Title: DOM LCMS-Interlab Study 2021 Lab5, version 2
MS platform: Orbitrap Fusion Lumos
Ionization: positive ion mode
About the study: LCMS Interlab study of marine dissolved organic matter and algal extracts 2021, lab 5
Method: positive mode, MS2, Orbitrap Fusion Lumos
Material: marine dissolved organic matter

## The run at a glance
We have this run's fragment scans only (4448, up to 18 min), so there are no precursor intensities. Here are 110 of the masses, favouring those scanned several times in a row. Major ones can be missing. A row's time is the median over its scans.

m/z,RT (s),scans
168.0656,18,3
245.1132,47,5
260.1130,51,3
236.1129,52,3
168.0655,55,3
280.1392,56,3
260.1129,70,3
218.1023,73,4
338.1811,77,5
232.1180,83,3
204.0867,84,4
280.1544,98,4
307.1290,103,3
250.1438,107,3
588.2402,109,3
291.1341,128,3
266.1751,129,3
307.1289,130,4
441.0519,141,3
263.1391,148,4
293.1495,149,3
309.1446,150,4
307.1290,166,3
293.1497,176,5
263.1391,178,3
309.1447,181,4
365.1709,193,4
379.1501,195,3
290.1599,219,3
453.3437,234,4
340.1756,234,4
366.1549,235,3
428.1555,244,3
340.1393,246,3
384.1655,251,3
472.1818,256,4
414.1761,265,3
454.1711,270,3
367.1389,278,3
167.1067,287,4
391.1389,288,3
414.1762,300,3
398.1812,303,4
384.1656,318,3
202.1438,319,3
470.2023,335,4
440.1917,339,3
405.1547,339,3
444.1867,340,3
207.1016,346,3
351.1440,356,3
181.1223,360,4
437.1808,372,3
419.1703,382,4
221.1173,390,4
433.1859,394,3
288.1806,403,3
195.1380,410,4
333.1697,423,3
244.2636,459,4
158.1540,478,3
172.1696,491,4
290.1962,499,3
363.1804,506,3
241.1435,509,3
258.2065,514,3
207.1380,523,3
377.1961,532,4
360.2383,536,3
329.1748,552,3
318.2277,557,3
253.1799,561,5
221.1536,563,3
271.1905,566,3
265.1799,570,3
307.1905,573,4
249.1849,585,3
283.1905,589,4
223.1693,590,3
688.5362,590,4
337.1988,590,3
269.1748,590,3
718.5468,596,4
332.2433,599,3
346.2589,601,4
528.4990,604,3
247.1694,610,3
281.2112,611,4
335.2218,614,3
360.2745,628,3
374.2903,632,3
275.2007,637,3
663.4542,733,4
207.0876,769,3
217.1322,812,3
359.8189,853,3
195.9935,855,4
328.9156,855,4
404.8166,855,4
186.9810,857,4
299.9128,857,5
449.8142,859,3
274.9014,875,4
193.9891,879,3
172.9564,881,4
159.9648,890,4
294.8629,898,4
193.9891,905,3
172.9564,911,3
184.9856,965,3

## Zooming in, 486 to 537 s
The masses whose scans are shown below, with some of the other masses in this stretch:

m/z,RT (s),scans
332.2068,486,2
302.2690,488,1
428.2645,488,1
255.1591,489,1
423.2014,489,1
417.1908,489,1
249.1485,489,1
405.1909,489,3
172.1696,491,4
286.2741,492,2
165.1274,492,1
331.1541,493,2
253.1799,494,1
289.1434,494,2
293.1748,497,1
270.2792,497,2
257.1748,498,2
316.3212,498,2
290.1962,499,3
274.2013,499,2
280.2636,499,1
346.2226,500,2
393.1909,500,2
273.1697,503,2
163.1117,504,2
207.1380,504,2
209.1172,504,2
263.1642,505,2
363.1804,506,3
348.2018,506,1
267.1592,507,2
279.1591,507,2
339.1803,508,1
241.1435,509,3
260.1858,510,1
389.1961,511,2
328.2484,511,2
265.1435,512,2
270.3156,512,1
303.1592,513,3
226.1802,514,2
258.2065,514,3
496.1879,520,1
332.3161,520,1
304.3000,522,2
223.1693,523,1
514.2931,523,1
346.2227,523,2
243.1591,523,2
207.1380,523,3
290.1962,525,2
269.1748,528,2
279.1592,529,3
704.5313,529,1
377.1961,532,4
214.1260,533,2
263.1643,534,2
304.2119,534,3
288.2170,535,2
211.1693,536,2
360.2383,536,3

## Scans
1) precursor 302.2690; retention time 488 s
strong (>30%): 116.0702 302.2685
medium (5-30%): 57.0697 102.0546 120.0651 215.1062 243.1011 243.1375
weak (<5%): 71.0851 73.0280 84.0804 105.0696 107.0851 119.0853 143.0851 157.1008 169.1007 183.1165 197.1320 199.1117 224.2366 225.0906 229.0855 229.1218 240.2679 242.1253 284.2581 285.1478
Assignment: Likely CCCCCCCCCCCCCNC(C(=O)O)C(C)O or a close isomer (C17H35NO3, [M+H]+). Estimated probability 0.80.
Structure candidates for C17H35NO3 [M+H]+, most likely first: CCCCCCCCCCCCCNC(C(=O)O)C(C)O: 40% | other: 60%
Assigned peaks: 302.2685 C17H36NO3+ (precursor) | 284.2581 C17H34NO2+ (H2O lost) | 240.2679 C16H34N+ (CH2O3 lost) | 224.2366 C15H30N+ (C2H6O3 lost) | 120.0651 C4H10NO3+ | 119.0853 C9H11+ | 116.0702 C5H10NO2+ | 107.0851 C8H11+ | 105.0696 C8H9+ | 102.0546 C4H8NO2+ | 84.0804 C5H10N+ | 73.0280 C3H5O2+ | 71.0851 C5H11+ | 57.0697 C4H9+

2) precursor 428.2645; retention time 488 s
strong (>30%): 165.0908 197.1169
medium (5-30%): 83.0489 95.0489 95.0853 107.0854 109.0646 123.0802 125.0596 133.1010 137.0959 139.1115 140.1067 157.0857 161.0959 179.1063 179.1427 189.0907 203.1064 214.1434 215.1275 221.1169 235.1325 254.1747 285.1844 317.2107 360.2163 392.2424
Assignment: Likely formula C22H37NO7 ([M+H]+, ion C22H38NO7+). Estimated probability 0.89.
Assigned peaks: 392.2424 C22H34NO5+ (2 H2O lost) | 360.2163 C21H30NO4+ | 317.2107 C20H29O3+ | 285.1844 C19H25O2+ | 254.1747 C14H24NO3+ | 235.1325 C14H19O3+ | 221.1169 C13H17O3+ | 215.1275 C11H19O4+ | 214.1434 C11H20NO3+ | 203.1064 C13H15O2+ | 197.1169 C11H17O3+ | 189.0907 C12H13O2+ | 179.1427 C12H19O+ | 179.1063 C11H15O2+ | 165.0908 C10H13O2+ | 161.0959 C11H13O+ | 157.0857 C8H13O3+ | 140.1067 C8H14NO+ | 139.1115 C9H15O+ | 137.0959 C9H13O+ | 133.1010 C10H13+ | 125.0596 C7H9O2+ | 123.0802 C8H11O+ | 109.0646 C7H9O+ | 107.0854 C8H11+ | 95.0853 C7H11+ | 95.0489 C6H7O+ | 83.0489 C5H7O+

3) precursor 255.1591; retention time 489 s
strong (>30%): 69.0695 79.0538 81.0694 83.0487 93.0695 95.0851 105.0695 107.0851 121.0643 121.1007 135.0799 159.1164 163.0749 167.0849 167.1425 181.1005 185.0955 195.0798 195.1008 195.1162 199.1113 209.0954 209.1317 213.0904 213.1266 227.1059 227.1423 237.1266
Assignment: The ion is C14H23O4+. Estimated probability 0.99.
Assigned peaks: 195.1008 C11H15O3+ (C3H8O lost) | 185.0955 C13H13O+ | 167.1425 C11H19O+ (C3H4O3 lost) | 167.0849 C13H11+ | 159.1164 C12H15+ | 135.0799 C9H11O+ | 121.1007 C9H13+ | 121.0643 C8H9O+ | 107.0851 C8H11+ | 105.0695 C8H9+ | 95.0851 C7H11+ | 93.0695 C7H9+ | 83.0487 C5H7O+ | 81.0694 C6H9+ | 79.0538 C6H7+ | 69.0695 C5H9+

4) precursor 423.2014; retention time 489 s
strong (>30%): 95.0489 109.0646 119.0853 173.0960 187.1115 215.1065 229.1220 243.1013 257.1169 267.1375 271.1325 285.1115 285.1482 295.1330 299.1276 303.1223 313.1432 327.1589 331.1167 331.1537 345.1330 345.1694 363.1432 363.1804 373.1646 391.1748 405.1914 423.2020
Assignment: Likely formula C22H30O8 ([M+H]+, ion C22H31O8+). Estimated probability 0.82.
Assigned peaks: 423.2020 C22H31O8+ (precursor) | 391.1748 C21H27O7+ (CH4O lost) | 373.1646 C21H25O6+ | 363.1804 C20H27O6+ (C2H4O2 lost) | 363.1432 C19H23O7+ (C3H8O lost) | 345.1694 C20H25O5+ (C2H6O3 lost) | 345.1330 C19H21O6+ | 331.1537 C19H23O5+ (C3H8O3 lost) | 327.1589 C20H23O4+ | 313.1432 C19H21O4+ | 303.1223 C17H19O5+ | 295.1330 C19H19O3+ | 285.1482 C18H21O3+ | 271.1325 C17H19O3+ | 257.1169 C16H17O3+ | 243.1013 C15H15O3+ | 229.1220 C15H17O2+ | 215.1065 C14H15O2+ | 187.1115 C13H15O+ | 173.0960 C12H13O+ | 119.0853 C9H11+ | 109.0646 C7H9O+ | 95.0489 C6H7O+

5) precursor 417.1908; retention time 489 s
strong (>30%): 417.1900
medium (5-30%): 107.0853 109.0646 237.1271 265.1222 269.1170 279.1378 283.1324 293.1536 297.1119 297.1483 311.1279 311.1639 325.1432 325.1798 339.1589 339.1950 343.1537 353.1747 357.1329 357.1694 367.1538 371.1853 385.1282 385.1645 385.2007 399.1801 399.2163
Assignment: The ion is C23H29O7+. A better scan would help confirm this. Estimated probability 0.98.
Assigned peaks: 417.1900 C23H29O7+ (precursor) | 399.1801 C23H27O6+ (H2O lost) | 385.1645 C22H25O6+ (CH4O lost) | 371.1853 C22H27O5+ (CH2O2 lost) | 367.1538 C22H23O5+ | 357.1694 C21H25O5+ (C2H4O2 lost) | 357.1329 C20H21O6+ (C3H8O lost) | 353.1747 C22H25O4+ (CH2O2 + H2O lost) | 343.1537 C20H23O5+ (C3H6O2 lost) | 339.1950 C22H27O3+ (CH2O4 lost) | 339.1589 C21H23O4+ (C2H6O3 lost) | 325.1798 C21H25O3+ (C2H4O4 lost) | 325.1432 C20H21O4+ (C3H8O3 lost) | 311.1639 C20H23O3+ | 311.1279 C19H19O4+ | 297.1483 C19H21O3+ | 297.1119 C18H17O4+ | 293.1536 C20H21O2+ | 283.1324 C18H19O3+ | 279.1378 C19H19O2+ | 269.1170 C17H17O3+ | 265.1222 C18H17O2+ | 237.1271 C17H17O+ | 109.0646 C7H9O+ | 107.0853 C8H11+

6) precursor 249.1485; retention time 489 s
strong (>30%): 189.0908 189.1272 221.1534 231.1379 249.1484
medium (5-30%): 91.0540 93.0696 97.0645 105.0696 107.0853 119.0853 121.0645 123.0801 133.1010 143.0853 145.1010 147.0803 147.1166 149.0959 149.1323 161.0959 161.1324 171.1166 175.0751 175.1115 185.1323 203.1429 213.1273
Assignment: Likely formula C15H20O3 ([M+H]+, ion C15H21O3+). Estimated probability 0.84. Class: Prenol lipids.
Assigned peaks: 249.1484 C15H21O3+ (precursor) | 231.1379 C15H19O2+ (H2O lost) | 221.1534 C14H21O2+ (CO lost) | 213.1273 C15H17O+ (2 H2O lost) | 203.1429 C14H19O+ (CH2O2 lost) | 189.1272 C13H17O+ (C2H4O2 lost) | 189.0908 C12H13O2+ (C3H8O lost) | 185.1323 C14H17+ (CH2O2 + H2O lost) | 175.1115 C12H15O+ (C3H6O2 lost) | 175.0751 C11H11O2+ (C4H10O lost) | 171.1166 C13H15+ (C2H6O3 lost) | 161.1324 C12H17+ (C3H4O3 lost) | 161.0959 C11H13O+ (C4H8O2 lost) | 149.1323 C11H17+ | 149.0959 C10H13O+ | 147.1166 C11H15+ | 147.0803 C10H11O+ | 145.1010 C11H13+ | 143.0853 C11H11+ | 133.1010 C10H13+ | 123.0801 C8H11O+ | 121.0645 C8H9O+ | 119.0853 C9H11+ | 107.0853 C8H11+ | 105.0696 C8H9+ | 97.0645 C6H9O+ | 93.0696 C7H9+ | 91.0540 C7H7+

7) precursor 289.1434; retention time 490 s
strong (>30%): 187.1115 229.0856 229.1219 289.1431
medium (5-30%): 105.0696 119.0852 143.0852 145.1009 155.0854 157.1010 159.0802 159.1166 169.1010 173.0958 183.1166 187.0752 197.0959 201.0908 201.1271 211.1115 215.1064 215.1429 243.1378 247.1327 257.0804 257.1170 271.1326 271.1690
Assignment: The ion is C17H21O4+. Estimated probability 1.00.
Assigned peaks: 289.1431 C17H21O4+ (precursor) | 271.1326 C17H19O3+ (H2O lost) | 257.1170 C16H17O3+ (CH4O lost) | 247.1327 C15H19O3+ (C2H2O lost) | 243.1378 C16H19O2+ (CH2O2 lost) | 229.1219 C15H17O2+ (C2H4O2 lost) | 229.0856 C14H13O3+ (C3H8O lost) | 215.1429 C15H19O+ (C2H2O3 lost) | 215.1064 C14H15O2+ (C3H6O2 lost) | 211.1115 C15H15O+ (C2H6O3 lost) | 201.1271 C14H17O+ (C3H4O3 lost) | 201.0908 C13H13O2+ (C4H8O2 lost) | 197.0959 C14H13O+ (C3H8O3 lost) | 187.1115 C13H15O+ | 187.0752 C12H11O2+ | 183.1166 C14H15+ | 173.0958 C12H13O+ | 169.1010 C13H13+ | 159.1166 C12H15+ | 159.0802 C11H11O+ | 157.1010 C12H13+ | 155.0854 C12H11+ | 145.1009 C11H13+ | 143.0852 C11H11+ | 119.0852 C9H11+ | 105.0696 C8H9+

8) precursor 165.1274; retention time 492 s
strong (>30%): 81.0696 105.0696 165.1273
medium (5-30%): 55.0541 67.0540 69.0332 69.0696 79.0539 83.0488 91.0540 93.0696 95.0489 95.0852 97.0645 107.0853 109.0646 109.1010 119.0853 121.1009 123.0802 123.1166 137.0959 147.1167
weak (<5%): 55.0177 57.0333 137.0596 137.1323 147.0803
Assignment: The ion is C11H17O+. Estimated probability 1.00. Class: Organooxygen compounds.
Assigned peaks: 165.1273 C11H17O+ (precursor) | 147.1167 C11H15+ (H2O lost) | 137.1323 C10H17+ (CO lost) | 137.0959 C9H13O+ (C2H4 lost) | 123.1166 C9H15+ (C2H2O lost) | 123.0802 C8H11O+ (C3H6 lost) | 121.1009 C9H13+ (C2H4O lost) | 119.0853 C9H11+ (C2H6O lost) | 109.1010 C8H13+ (C3H4O lost) | 109.0646 C7H9O+ (C4H8 lost) | 107.0853 C8H11+ (C3H6O lost) | 105.0696 C8H9+ (C3H8O lost) | 97.0645 C6H9O+ (C5H8 lost) | 95.0852 C7H11+ (C4H6O lost) | 95.0489 C6H7O+ (C5H10 lost) | 93.0696 C7H9+ (C4H8O lost) | 91.0540 C7H7+ (C4H10O lost) | 83.0488 C5H7O+ (C6H10 lost) | 81.0696 C6H9+ (C5H8O lost) | 79.0539 C6H7+ (C5H10O lost) | 69.0696 C5H9+ (C6H8O lost) | 69.0332 C4H5O+ (C7H12 lost) | 67.0540 C5H7+ (C6H10O lost) | 57.0333 C3H5O+ | 55.0541 C4H7+ | 55.0177 C3H3O+

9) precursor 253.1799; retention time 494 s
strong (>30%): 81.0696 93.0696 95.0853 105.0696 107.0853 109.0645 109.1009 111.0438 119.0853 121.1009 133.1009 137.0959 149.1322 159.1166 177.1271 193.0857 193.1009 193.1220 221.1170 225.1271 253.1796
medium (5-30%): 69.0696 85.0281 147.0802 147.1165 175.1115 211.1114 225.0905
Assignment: The ion is C15H25O3+. Estimated probability 1.00.
Assigned peaks: 253.1796 C15H25O3+ (precursor) | 193.1220 C12H17O2+ (C3H8O lost) | 177.1271 C12H17O+ (C3H8O2 lost) | 175.1115 C12H15O+ | 159.1166 C12H15+ | 149.1322 C11H17+ | 147.1165 C11H15+ | 137.0959 C9H13O+ | 133.1009 C10H13+ | 121.1009 C9H13+ | 119.0853 C9H11+ | 111.0438 C6H7O2+ | 109.1009 C8H13+ | 109.0645 C7H9O+ | 107.0853 C8H11+ | 105.0696 C8H9+ | 95.0853 C7H11+ | 93.0696 C7H9+ | 85.0281 C4H5O2+ | 81.0696 C6H9+ | 69.0696 C5H9+

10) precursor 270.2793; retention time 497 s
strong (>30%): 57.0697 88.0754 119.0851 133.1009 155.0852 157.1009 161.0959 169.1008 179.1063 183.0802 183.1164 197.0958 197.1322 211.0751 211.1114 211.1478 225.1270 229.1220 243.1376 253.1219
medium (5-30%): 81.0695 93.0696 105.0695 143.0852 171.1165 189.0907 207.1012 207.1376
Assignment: Ion formula probably C17H36NO+. A better scan would help confirm this. Much of the strong signal is not assigned to this ion.

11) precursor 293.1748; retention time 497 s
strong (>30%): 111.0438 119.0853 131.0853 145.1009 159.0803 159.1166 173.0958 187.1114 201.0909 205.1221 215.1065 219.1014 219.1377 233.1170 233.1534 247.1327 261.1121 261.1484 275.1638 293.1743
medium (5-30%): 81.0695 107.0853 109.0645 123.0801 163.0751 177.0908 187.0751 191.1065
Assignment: The ion is C17H25O4+. Estimated probability 0.99.
Assigned peaks: 293.1743 C17H25O4+ (precursor) | 275.1638 C17H23O3+ (H2O lost) | 261.1484 C16H21O3+ (CH4O lost) | 247.1327 C15H19O3+ (C2H6O lost) | 233.1534 C15H21O2+ (C2H4O2 lost) | 233.1170 C14H17O3+ (C3H8O lost) | 219.1377 C14H19O2+ (C3H6O2 lost) | 219.1014 C13H15O3+ (C4H10O lost) | 215.1065 C14H15O2+ | 205.1221 C13H17O2+ (C4H8O2 lost) | 191.1065 C12H15O2+ | 187.1114 C13H15O+ | 177.0908 C11H13O2+ | 173.0958 C12H13O+ | 163.0751 C10H11O2+ | 159.1166 C12H15+ | 159.0803 C11H11O+ | 145.1009 C11H13+ | 131.0853 C10H11+ | 123.0801 C8H11O+ | 119.0853 C9H11+ | 111.0438 C6H7O2+ | 109.0645 C7H9O+ | 107.0853 C8H11+ | 81.0695 C6H9+

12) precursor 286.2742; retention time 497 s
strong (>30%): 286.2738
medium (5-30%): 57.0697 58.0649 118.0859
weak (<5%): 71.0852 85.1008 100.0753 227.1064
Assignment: The ion is C17H36NO2+. Estimated probability 1.00.
Structure candidates for C17H36NO2 [M]+, most likely first: 2-carboxyethyl-dodecyl-dimethylazanium, CCCCCCCCCCCC[N+](C)(C)CCC(=O)O: 43% | other: 57%
Assigned peaks: 286.2738 C17H36NO2+ (precursor) | 118.0859 C5H12NO2+ | 100.0753 C5H10NO+ | 85.1008 C6H13+ | 71.0852 C5H11+ | 58.0649 C3H8N+ | 57.0697 C4H9+

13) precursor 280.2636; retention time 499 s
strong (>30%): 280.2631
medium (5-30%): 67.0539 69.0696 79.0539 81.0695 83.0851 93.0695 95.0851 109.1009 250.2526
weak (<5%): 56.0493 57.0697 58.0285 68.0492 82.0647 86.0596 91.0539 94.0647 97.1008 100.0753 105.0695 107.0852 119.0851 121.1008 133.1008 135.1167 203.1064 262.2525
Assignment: A weak lead: SPB 18:2;O2, C18H35NO2, [M+H-H2O]+. Estimated probability 0.65.
Assigned peaks: 280.2631 C18H34NO+ (precursor) | 262.2525 C18H32N+ (H2O lost) | 250.2526 C17H32N+ (CH2O lost) | 135.1167 C10H15+ | 133.1008 C10H13+ | 121.1008 C9H13+ | 119.0851 C9H11+ | 109.1009 C8H13+ | 107.0852 C8H11+ | 105.0695 C8H9+ | 100.0753 C5H10NO+ | 97.1008 C7H13+ | 95.0851 C7H11+ | 94.0647 C6H8N+ | 93.0695 C7H9+ | 91.0539 C7H7+ | 86.0596 C4H8NO+ | 83.0851 C6H11+ | 82.0647 C5H8N+ | 81.0695 C6H9+ | 79.0539 C6H7+ | 69.0696 C5H9+ | 68.0492 C4H6N+ | 67.0539 C5H7+ | 58.0285 C2H4NO+ | 57.0697 C4H9+ | 56.0493 C3H6N+

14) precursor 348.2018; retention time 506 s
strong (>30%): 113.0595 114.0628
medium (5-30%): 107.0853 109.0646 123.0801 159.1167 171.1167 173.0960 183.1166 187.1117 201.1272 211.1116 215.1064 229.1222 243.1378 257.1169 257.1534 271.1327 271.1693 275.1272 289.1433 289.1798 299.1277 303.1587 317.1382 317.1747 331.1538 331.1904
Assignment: Ion formula probably C16H30NO7+. Another ion of the same compound would help confirm this. Estimated probability 0.71.
Assigned peaks: 229.1222 C15H17O2+ | 215.1064 C14H15O2+ | 201.1272 C14H17O+ | 187.1117 C13H15O+ | 183.1166 C14H15+ | 173.0960 C12H13O+ | 171.1167 C13H15+ | 159.1167 C12H15+ | 123.0801 C8H11O+ | 113.0595 C6H9O2+ | 109.0646 C7H9O+ | 107.0853 C8H11+

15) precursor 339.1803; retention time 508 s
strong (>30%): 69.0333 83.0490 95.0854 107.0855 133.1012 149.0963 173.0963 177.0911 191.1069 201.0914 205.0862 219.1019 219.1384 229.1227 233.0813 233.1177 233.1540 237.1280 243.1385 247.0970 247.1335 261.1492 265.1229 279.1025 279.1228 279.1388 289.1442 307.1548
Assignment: Likely formula C18H26O6 ([M+H]+, ion C18H27O6+). Estimated probability 0.91.
Assigned peaks: 279.1228 C15H19O5+ (C3H8O lost) | 243.1385 C16H19O2+ | 237.1280 C17H17O+ | 233.1540 C15H21O2+ | 233.1177 C14H17O3+ | 229.1227 C15H17O2+ | 219.1384 C14H19O2+ | 219.1019 C13H15O3+ | 205.0862 C12H13O3+ | 191.1069 C12H15O2+ | 177.0911 C11H13O2+ | 173.0963 C12H13O+ | 149.0963 C10H13O+ | 133.1012 C10H13+ | 107.0855 C8H11+ | 95.0854 C7H11+ | 83.0490 C5H7O+ | 69.0333 C4H5O+

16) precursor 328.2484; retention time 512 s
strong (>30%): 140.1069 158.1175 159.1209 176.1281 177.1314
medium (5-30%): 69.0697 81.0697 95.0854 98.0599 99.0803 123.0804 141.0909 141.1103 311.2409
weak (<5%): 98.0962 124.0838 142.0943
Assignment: Tentatively CC(C)CC1NC(=O)CCCCCCCC(C)OC(=O)CC1O or a related isomer (C18H33NO4, [M+H]+). Estimated probability 0.60.
Assigned peaks: 176.1281 C8H18NO3+ | 158.1175 C8H16NO2+ | 141.0909 C8H13O2+ | 140.1069 C8H14NO+ | 123.0804 C8H11O+ | 99.0803 C6H11O+ | 98.0962 C6H12N+ | 98.0599 C5H8NO+ | 95.0854 C7H11+ | 81.0697 C6H9+ | 69.0697 C5H9+

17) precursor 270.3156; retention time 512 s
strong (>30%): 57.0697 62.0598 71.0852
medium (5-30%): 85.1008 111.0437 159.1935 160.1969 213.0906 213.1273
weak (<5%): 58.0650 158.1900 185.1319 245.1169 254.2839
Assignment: The ion is C18H40N+. Estimated probability 0.99. Class: Organonitrogen compounds.
Assigned peaks: 254.2839 C17H36N+ (CH4 lost) | 158.1900 C10H24N+ | 85.1008 C6H13+ | 71.0852 C5H11+ | 58.0650 C3H8N+ | 57.0697 C4H9+

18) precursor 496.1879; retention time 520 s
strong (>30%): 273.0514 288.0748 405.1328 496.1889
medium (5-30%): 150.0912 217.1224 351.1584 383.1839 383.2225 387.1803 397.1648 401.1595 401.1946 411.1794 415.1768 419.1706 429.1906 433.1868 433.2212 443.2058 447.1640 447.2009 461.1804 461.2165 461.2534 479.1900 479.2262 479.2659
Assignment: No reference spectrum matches. No formula scored well. Fragments with one fitting formula: 150.0912 C9H12NO+.

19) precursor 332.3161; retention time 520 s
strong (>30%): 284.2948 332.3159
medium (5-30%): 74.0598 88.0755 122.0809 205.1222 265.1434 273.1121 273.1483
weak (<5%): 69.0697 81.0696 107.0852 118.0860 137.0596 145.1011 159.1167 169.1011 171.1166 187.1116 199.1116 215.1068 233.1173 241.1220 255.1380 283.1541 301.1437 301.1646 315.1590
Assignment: Ion formula probably C19H42NO3+.

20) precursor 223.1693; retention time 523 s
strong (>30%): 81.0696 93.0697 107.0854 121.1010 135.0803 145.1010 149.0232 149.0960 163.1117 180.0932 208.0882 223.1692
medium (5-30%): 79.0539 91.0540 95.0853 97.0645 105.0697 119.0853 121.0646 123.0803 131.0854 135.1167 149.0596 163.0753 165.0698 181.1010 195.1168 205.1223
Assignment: Likely formula C14H22O2 ([M+H]+, ion C14H23O2+). Estimated probability 0.82.
Assigned peaks: 223.1692 C14H23O2+ (precursor) | 163.1117 C11H15O+ (C3H8O lost) | 149.0960 C10H13O+ (C4H10O lost) | 145.1010 C11H13+ | 135.1167 C10H15+ (C4H8O2 lost) | 135.0803 C9H11O+ (C5H12O lost) | 123.0803 C8H11O+ | 121.1010 C9H13+ | 121.0646 C8H9O+ | 119.0853 C9H11+ | 107.0854 C8H11+ | 105.0697 C8H9+ | 97.0645 C6H9O+ | 95.0853 C7H11+ | 93.0697 C7H9+ | 91.0540 C7H7+ | 81.0696 C6H9+ | 79.0539 C6H7+

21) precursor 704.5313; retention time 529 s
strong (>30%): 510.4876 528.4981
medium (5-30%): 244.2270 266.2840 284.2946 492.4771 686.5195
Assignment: Tentatively Alpha-Galactouronosylceramide II, CCCCCCCCCCCCCCCC(O)C(COC1OC(C(=O)O)C(O)C(O)C1O)NC(=O)C(O)CCCCCCCCCCCC or a related isomer (C38H73NO10, [M+H]+). Estimated probability 0.70. Class: Sphingolipids.
Assigned peaks: 686.5195 C38H72NO9+ (H2O lost) | 528.4981 C32H66NO4+ | 510.4876 C32H64NO3+ | 492.4771 C32H62NO2+ | 284.2946 C18H38NO+ | 266.2840 C18H36N+ | 244.2270 C14H30NO2+

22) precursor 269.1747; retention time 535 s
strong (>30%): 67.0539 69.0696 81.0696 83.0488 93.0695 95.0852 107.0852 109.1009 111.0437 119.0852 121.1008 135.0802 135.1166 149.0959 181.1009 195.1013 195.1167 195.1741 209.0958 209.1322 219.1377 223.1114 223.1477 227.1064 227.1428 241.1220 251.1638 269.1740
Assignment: The ion is C15H25O4+. Estimated probability 0.99.
Assigned peaks: 269.1740 C15H25O4+ (precursor) | 251.1638 C15H23O3+ (H2O lost) | 219.1377 C14H19O2+ | 195.1741 C13H23O+ (C2H2O3 lost) | 195.1013 C11H15O3+ (C4H10O lost) | 181.1009 C14H13+ | 149.0959 C10H13O+ | 135.1166 C10H15+ | 135.0802 C9H11O+ | 121.1008 C9H13+ | 119.0852 C9H11+ | 111.0437 C6H7O2+ | 109.1009 C8H13+ | 107.0852 C8H11+ | 95.0852 C7H11+ | 93.0695 C7H9+ | 83.0488 C5H7O+ | 81.0696 C6H9+ | 69.0696 C5H9+ | 67.0539 C5H7+

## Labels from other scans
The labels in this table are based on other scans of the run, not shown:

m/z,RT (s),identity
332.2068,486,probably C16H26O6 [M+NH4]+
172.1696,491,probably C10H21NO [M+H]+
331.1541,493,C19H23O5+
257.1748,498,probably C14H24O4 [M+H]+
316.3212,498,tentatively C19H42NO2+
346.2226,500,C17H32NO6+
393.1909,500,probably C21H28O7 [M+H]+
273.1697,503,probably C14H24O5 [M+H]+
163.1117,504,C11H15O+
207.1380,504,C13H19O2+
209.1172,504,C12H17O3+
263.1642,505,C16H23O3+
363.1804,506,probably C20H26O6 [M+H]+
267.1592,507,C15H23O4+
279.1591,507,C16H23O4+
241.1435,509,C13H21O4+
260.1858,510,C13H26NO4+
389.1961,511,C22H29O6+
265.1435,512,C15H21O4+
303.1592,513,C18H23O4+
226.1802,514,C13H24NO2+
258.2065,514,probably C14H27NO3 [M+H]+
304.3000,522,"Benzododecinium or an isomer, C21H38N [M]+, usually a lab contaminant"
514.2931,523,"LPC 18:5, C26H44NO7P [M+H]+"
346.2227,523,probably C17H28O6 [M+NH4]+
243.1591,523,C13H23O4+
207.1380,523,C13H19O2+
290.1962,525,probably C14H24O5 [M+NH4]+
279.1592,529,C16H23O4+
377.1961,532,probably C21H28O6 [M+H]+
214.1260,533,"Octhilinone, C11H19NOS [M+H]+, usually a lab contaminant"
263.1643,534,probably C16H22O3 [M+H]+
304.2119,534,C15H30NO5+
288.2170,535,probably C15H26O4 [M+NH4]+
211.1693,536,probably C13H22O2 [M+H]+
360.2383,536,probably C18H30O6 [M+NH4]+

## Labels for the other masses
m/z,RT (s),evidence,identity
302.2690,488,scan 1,"likely CCCCCCCCCCCCCNC(C(=O)O)C(C)O or an isomer, C17H35NO3 [M+H]+"
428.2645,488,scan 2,probably C22H37NO7 [M+H]+
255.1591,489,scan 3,C14H23O4+
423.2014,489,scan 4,probably C22H30O8 [M+H]+
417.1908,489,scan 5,probably C23H29O7+
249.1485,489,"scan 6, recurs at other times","probably C15H20O3 [M+H]+ (perhaps background, or a peak's tail)"
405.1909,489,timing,probably [M+H-H2O]+ of the molecule that gives 423.2014 (C22H30O8)
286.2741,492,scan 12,C17H36NO2+
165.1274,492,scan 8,C11H17O+
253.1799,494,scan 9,C15H25O3+
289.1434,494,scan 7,C17H21O4+
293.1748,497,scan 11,C17H25O4+
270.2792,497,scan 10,tentatively C17H36NO+ (the spectrum may be mixed)
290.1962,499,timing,probably [M+NH4]+ of the molecule that gives 273.1697 (C14H24O5)
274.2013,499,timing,probably [M+NH4]+ of the molecule that gives 257.1748 (C14H24O4)
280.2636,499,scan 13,"tentatively SPB 18:2;O2, C18H35NO2 [M+H-H2O]+"
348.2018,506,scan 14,tentatively C16H30NO7+
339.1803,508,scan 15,probably C18H26O6 [M+H]+
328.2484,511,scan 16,"tentatively CC(C)CC1NC(=O)CCCCCCCC(C)OC(=O)CC1O or an isomer, C18H33NO4 [M+H]+"
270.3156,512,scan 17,C18H40N+
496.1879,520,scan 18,no label
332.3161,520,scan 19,tentatively C19H42NO3+
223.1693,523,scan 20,probably C14H22O2 [M+H]+
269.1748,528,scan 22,C15H25O4+
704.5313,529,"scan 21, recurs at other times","tentatively Alpha-Galactouronosylceramide II or an isomer, C38H73NO10 [M+H]+ (perhaps background, or a peak's tail)"

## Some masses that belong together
- At 489 s, 2 masses probably come from one molecule, C22H30O8: 423.2014 [M+H]+ and 405.1909 [M+H-H2O]+.
- At 498 s, 2 masses probably come from one molecule, C14H24O4: 257.1748 [M+H]+ and 274.2013 [M+NH4]+.
- At 503 s, 2 masses probably come from one molecule, C14H24O5: 273.1697 [M+H]+ and 290.1962 [M+NH4]+.